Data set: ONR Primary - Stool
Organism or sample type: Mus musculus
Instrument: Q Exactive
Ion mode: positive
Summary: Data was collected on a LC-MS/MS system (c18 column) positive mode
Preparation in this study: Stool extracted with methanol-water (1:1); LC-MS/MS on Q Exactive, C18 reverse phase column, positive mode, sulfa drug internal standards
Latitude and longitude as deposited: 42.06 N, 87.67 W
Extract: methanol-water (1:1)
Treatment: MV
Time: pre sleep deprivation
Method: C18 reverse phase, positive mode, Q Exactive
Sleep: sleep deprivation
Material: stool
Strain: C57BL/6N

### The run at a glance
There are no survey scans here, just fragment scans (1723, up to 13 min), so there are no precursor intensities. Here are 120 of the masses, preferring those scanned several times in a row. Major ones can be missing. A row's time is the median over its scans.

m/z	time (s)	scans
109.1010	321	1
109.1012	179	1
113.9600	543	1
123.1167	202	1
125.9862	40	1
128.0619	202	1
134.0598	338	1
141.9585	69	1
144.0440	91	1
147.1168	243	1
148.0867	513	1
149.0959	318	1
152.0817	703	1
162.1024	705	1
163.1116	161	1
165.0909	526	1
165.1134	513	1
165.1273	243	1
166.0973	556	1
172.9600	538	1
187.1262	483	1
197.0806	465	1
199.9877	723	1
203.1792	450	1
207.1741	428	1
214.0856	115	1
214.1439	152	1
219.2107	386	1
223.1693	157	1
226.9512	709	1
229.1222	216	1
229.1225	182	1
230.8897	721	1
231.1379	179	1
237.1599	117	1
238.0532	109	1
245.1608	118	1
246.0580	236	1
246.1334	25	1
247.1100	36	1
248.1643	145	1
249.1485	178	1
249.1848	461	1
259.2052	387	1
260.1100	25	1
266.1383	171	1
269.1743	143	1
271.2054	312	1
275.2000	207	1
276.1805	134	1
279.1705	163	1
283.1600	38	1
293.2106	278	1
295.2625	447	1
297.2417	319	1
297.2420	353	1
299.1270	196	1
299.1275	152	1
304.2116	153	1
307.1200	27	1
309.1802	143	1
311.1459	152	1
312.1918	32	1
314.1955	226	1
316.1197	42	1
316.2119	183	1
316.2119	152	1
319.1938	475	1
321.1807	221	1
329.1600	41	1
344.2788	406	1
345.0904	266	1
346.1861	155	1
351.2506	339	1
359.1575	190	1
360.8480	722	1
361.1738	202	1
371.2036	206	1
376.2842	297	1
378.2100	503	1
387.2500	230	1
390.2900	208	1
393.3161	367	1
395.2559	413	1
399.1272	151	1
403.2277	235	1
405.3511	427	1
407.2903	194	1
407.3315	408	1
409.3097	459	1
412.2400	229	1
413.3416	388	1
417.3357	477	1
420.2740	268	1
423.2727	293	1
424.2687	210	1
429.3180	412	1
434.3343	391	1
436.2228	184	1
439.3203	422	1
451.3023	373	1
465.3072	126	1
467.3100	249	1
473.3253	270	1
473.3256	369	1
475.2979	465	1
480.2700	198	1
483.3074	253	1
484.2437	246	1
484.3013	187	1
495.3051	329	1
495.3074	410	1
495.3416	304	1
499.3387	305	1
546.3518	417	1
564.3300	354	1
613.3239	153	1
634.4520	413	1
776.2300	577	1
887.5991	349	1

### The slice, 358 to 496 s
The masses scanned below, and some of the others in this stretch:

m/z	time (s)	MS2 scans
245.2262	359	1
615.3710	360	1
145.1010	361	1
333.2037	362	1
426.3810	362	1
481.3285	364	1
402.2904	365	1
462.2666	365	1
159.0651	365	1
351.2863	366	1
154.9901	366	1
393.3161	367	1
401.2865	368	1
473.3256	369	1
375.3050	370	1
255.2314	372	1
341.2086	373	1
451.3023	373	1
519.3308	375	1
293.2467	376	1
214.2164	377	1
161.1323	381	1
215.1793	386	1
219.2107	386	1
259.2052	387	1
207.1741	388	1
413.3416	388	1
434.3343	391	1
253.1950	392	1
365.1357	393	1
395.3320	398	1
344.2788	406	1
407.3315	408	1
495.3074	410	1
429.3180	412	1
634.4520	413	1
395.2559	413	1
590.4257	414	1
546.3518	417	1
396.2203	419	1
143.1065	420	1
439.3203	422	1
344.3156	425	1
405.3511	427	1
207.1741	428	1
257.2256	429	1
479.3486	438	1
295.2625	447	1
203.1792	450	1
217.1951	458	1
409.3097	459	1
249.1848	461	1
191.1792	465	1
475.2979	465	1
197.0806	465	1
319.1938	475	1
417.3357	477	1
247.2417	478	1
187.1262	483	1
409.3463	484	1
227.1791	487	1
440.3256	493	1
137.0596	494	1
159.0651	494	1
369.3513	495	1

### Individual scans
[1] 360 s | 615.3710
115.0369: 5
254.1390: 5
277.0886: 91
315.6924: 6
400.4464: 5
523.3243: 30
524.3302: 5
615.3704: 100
Best ion formula, uncertain: C30H56NaO11+.
Annotated peaks: 115.0369 C3H8NaO3+; 277.0886 C9H18NaO8+; 615.3704 C30H56NaO11+ (precursor)

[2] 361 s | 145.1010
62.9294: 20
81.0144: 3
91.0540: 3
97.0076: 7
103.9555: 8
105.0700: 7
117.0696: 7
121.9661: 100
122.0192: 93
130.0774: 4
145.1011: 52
Best ion formula, uncertain: C11H13+. May be an in-source fragment. Some main peaks are unassigned, so the spectrum may be mixed.

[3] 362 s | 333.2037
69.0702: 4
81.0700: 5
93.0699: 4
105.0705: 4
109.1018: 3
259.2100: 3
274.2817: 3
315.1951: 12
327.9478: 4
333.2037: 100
The ion is C18H30NaO4+. This scan alone may not settle the call.

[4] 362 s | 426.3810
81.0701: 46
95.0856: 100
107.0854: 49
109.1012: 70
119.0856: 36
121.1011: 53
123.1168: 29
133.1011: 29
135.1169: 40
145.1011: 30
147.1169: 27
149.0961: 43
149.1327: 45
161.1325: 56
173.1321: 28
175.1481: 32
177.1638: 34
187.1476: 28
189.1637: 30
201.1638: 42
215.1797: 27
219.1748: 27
By mass alone: 173.1321 C13H17+, 161.1325 C12H17+, 149.1327 C11H17+, 149.0961 C10H13O+, 147.1169 C11H15+, 145.1011 C11H13+, 135.1169 C10H15+, 133.1011 C10H13+, 123.1168 C9H15+, 121.1011 C9H13+, 119.0856 C9H11+, 109.1012 C8H13+, 107.0854 C8H11+, 95.0856 C7H11+, 81.0701 C6H9+.

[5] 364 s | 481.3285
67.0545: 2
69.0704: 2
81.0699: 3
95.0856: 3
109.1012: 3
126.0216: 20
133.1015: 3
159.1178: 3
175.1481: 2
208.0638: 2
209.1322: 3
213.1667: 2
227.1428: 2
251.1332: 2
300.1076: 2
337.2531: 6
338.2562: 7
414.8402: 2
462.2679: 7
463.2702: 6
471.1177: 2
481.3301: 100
The ion is C29H46NaO4+. This ion alone may not settle the call.

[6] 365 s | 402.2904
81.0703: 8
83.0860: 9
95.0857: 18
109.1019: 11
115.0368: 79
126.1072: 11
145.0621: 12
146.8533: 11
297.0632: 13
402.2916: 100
By mass alone: 95.0857 C7H11+, 83.0860 C6H11+, 81.0703 C6H9+.

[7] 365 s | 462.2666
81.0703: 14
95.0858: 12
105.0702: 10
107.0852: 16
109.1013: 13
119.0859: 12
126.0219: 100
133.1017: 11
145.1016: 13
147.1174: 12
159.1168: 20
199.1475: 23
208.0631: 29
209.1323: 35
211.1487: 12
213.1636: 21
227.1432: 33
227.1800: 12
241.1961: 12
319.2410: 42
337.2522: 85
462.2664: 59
Best ion formula, uncertain: C26H40NO4S+.
Annotated peaks: 81.0703 C6H9+; 95.0858 C7H11+; 105.0702 C8H9+; 107.0852 C8H11+; 109.1013 C8H13+; 119.0859 C9H11+; 126.0219 C2H8NO3S+; 133.1017 C10H13+; 145.1016 C11H13+; 147.1174 C11H15+; 159.1168 C12H15+; 199.1475 C15H19+; 208.0631 C7H14NO4S+; 209.1323 C16H17+; 211.1487 C16H19+; 213.1636 C16H21+; 227.1432 C16H19O+; 227.1800 C17H23+; 319.2410 C24H31+; 337.2522 C24H33O+; 462.2664 C26H40NO4S+ (precursor)

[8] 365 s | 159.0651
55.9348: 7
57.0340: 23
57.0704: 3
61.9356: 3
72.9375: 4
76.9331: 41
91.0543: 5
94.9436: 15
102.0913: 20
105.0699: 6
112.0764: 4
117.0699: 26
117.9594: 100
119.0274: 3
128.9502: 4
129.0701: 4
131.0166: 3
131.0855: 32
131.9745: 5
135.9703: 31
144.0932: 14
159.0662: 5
Reads as inorganic or metal-containing ion. This scan alone may not settle the call.

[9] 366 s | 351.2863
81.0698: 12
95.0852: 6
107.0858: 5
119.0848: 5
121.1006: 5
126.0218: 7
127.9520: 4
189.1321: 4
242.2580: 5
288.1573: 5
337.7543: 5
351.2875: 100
Best ion formula, uncertain: C20H40NaO3+. This scan alone may not settle the call.
Annotated peaks: 81.0698 C6H9+; 95.0852 C7H11+; 107.0858 C8H11+; 119.0848 C9H11+; 121.1006 C9H13+; 351.2875 C20H40NaO3+ (precursor)
Ranked candidates for C20H40O3 [M+Na]+: Glycol stearate, CCCCCCCCCCCCCCCCCC(=O)OCCO (14%); methyl 19-hydroxynonadecanoate, COC(=O)CCCCCCCCCCCCCCCCCCO (5%); other (81%)

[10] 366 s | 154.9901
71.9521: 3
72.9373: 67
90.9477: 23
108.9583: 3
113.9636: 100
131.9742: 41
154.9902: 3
Reads as inorganic or metal-containing ion.

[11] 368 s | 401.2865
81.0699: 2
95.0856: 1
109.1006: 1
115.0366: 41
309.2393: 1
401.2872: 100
Best ion formula, uncertain: C20H42NaO6+.
Annotated peaks: 81.0699 C6H9+; 115.0366 C3H8NaO3+; 401.2872 C20H42NaO6+ (precursor)

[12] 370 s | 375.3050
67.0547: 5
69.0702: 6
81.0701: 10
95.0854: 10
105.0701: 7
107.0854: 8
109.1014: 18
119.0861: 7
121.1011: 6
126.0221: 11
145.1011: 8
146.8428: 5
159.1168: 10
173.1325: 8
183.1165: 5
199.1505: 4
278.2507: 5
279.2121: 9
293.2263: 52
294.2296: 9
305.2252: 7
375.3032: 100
Best ion formula, uncertain: C28H39+. This ion alone may not settle the call.
Annotated peaks: 67.0547 C5H7+; 69.0702 C5H9+; 81.0701 C6H9+; 95.0854 C7H11+; 105.0701 C8H9+; 107.0854 C8H11+; 109.1014 C8H13+; 119.0861 C9H11+; 121.1011 C9H13+; 145.1011 C11H13+; 159.1168 C12H15+; 173.1325 C13H17+; 183.1165 C14H15+; 293.2263 C22H29+; 305.2252 C23H29+; 375.3032 C28H39+ (precursor)

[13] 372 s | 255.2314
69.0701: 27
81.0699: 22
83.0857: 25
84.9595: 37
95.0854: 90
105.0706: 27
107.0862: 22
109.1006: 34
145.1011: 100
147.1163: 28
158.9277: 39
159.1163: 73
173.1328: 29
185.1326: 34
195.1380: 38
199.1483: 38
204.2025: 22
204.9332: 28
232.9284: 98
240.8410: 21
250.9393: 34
Best ion formula, uncertain: C16H31O2+. This scan alone may not settle the call.

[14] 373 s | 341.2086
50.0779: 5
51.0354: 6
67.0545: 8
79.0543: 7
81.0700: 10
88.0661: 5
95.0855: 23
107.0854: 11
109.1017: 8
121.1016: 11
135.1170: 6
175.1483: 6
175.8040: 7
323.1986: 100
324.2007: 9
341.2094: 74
Likely formula C20H30O3 ([M+Na]+, ion C20H30NaO3+).
Annotated peaks: 67.0545 C5H7+; 79.0543 C6H7+; 81.0700 C6H9+; 95.0855 C7H11+; 107.0854 C8H11+; 109.1017 C8H13+; 121.1016 C9H13+; 135.1170 C10H15+; 175.1483 C13H19+; 323.1986 C20H28NaO2+; 341.2094 C20H30NaO3+ (precursor)
Ranked candidates for C20H30O3 [M+Na]+: 12-Hydroxyabietic acid, CC(C)C1=CC2=CCC3C(C)(C(=O)O)CCCC3(C)C2CC1O (6%); (Ent-7alpha)-7-Hydroxy-8(14),15-pimaradien-19-oic acid, C=CC1(C)C=C2C(O)CC3C(C)(C(=O)O)CCCC3(C)C2CC1 (6%); other (88%)

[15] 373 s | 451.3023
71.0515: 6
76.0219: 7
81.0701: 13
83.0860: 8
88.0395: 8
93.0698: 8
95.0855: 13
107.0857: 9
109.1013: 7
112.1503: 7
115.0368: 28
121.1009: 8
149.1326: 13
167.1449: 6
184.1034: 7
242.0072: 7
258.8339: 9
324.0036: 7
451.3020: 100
Likely formula C24H44O6 ([M+Na]+, ion C24H44NaO6+).
Annotated peaks: 81.0701 C6H9+; 83.0860 C6H11+; 93.0698 C7H9+; 95.0855 C7H11+; 107.0857 C8H11+; 109.1013 C8H13+; 115.0368 C3H8NaO3+; 121.1009 C9H13+; 149.1326 C11H17+; 451.3020 C24H44NaO6+ (precursor)
Ranked candidates for C24H44O6 [M+Na]+: Sorbitan monooleate, CCCCCCCCC=CCCCCCCCC(=O)OCC(O)C1OCC(O)C1O (32%); other (68%)

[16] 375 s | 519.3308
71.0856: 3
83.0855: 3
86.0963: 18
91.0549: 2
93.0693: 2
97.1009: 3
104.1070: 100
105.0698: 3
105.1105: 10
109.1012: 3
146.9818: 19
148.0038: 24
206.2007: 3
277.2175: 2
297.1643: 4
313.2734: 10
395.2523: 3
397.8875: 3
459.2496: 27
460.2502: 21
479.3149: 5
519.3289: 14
By mass alone: 104.1070 C5H14NO+, 86.0963 C5H12N+. Often a marker: 104.1070 (choline), 86.0963 (leucine or isoleucine immonium); isomers are possible.

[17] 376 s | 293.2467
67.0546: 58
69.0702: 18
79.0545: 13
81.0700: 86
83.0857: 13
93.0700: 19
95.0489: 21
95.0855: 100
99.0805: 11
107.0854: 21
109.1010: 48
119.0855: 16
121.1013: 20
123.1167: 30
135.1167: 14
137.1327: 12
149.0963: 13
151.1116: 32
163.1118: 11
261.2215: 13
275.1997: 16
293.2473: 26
A weak lead: FA 18:3 methyl ester, C19H32O2, [M+H]+.
Annotated peaks: 67.0546 C5H7+; 69.0702 C5H9+; 79.0545 C6H7+; 81.0700 C6H9+; 83.0857 C6H11+; 93.0700 C7H9+; 95.0489 C6H7O+; 95.0855 C7H11+; 99.0805 C6H11O+; 107.0854 C8H11+; 109.1010 C8H13+; 119.0855 C9H11+; 121.1013 C9H13+; 123.1167 C9H15+; 135.1167 C10H15+; 137.1327 C10H17+; 149.0963 C10H13O+; 151.1116 C10H15O+; 163.1118 C11H15O+; 261.2215 C18H29O+; 293.2473 C19H33O2+ (precursor)

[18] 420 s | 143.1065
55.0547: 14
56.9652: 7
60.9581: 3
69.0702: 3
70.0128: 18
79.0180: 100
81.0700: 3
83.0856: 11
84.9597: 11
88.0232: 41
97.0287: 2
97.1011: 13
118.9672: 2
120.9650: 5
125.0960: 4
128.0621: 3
Likely formula C8H14O2 ([M+H]+, ion C8H15O2+). Some main peaks are unassigned, so the spectrum may be mixed.

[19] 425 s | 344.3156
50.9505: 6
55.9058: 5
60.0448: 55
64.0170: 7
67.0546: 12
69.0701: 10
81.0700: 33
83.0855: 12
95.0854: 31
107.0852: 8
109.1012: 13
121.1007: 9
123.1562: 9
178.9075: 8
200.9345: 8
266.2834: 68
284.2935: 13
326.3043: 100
Likely the lipid Cer 20:0;O2 (C20H41NO3, [M+H]+).
Annotated peaks: 60.0448 C2H6NO+; 67.0546 C5H7+; 69.0701 C5H9+; 81.0700 C6H9+; 83.0855 C6H11+; 95.0854 C7H11+; 107.0852 C8H11+; 109.1012 C8H13+; 121.1007 C9H13+; 266.2834 C18H36N+; 284.2935 C18H38NO+; 326.3043 C20H40NO2+

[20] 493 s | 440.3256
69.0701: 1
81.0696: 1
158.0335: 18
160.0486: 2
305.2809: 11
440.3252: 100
By mass alone: 81.0696 C6H9+, 69.0701 C5H9+.

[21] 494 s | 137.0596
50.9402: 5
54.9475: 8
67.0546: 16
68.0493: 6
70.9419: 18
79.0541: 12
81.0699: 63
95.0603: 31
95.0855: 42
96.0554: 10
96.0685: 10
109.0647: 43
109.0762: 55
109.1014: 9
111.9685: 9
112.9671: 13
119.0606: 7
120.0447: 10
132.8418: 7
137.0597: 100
The ion is C8H9O2+. This scan alone may not settle the call.

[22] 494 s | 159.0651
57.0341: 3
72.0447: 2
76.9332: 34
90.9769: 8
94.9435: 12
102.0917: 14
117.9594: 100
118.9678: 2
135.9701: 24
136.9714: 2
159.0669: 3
Reads as inorganic or metal-containing ion.

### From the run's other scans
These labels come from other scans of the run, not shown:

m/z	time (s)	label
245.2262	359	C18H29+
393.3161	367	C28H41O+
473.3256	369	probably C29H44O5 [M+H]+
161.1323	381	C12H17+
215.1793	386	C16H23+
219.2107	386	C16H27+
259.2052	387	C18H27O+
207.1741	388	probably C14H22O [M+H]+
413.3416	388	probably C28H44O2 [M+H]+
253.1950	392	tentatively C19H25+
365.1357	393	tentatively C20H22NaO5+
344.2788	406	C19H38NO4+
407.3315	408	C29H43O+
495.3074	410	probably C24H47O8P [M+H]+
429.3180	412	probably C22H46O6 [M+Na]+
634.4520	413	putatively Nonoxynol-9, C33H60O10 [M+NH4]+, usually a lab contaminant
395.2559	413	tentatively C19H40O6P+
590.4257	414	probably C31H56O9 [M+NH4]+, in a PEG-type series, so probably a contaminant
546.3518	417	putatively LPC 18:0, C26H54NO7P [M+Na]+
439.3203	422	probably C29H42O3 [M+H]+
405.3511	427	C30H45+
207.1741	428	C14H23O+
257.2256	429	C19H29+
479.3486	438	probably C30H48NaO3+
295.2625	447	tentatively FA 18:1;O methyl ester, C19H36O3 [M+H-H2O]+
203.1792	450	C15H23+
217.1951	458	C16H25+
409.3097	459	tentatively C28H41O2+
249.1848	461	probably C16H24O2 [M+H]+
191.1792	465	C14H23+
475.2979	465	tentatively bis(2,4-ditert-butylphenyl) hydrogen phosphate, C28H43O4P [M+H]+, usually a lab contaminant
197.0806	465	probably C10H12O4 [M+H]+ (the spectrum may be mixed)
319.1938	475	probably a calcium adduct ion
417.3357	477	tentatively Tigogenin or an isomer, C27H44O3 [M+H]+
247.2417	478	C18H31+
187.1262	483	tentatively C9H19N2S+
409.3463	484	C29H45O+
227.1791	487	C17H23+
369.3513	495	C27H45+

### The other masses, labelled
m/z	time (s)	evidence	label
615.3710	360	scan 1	tentatively C30H56NaO11+
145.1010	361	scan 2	tentatively C11H13+ (the spectrum may be mixed)
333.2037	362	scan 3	probably C18H30NaO4+
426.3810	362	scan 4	no label
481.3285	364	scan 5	probably C29H46NaO4+
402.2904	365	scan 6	no label
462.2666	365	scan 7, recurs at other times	tentatively C26H40NO4S+ (perhaps background, or a peak's tail)
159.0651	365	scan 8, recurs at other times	probably an inorganic or metal-containing ion (perhaps background, or a peak's tail)
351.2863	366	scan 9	tentatively C20H40NaO3+
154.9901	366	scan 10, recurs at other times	probably an inorganic or metal-containing ion (perhaps background, or a peak's tail)
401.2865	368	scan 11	tentatively C20H42NaO6+
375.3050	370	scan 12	tentatively C28H39+
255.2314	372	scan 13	tentatively C16H31O2+
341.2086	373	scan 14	probably C20H30O3 [M+Na]+
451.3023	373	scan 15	probably C24H44O6 [M+Na]+
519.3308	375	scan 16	no label
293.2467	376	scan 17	tentatively FA 18:3 methyl ester, C19H32O2 [M+H]+
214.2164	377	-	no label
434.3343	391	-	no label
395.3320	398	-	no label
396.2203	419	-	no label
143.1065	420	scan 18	probably C8H14O2 [M+H]+ (the spectrum may be mixed)
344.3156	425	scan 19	likely Cer 20:0;O2, C20H41NO3 [M+H]+
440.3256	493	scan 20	no label
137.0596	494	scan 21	probably C8H9O2+
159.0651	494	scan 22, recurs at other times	probably an inorganic or metal-containing ion (perhaps background, or a peak's tail)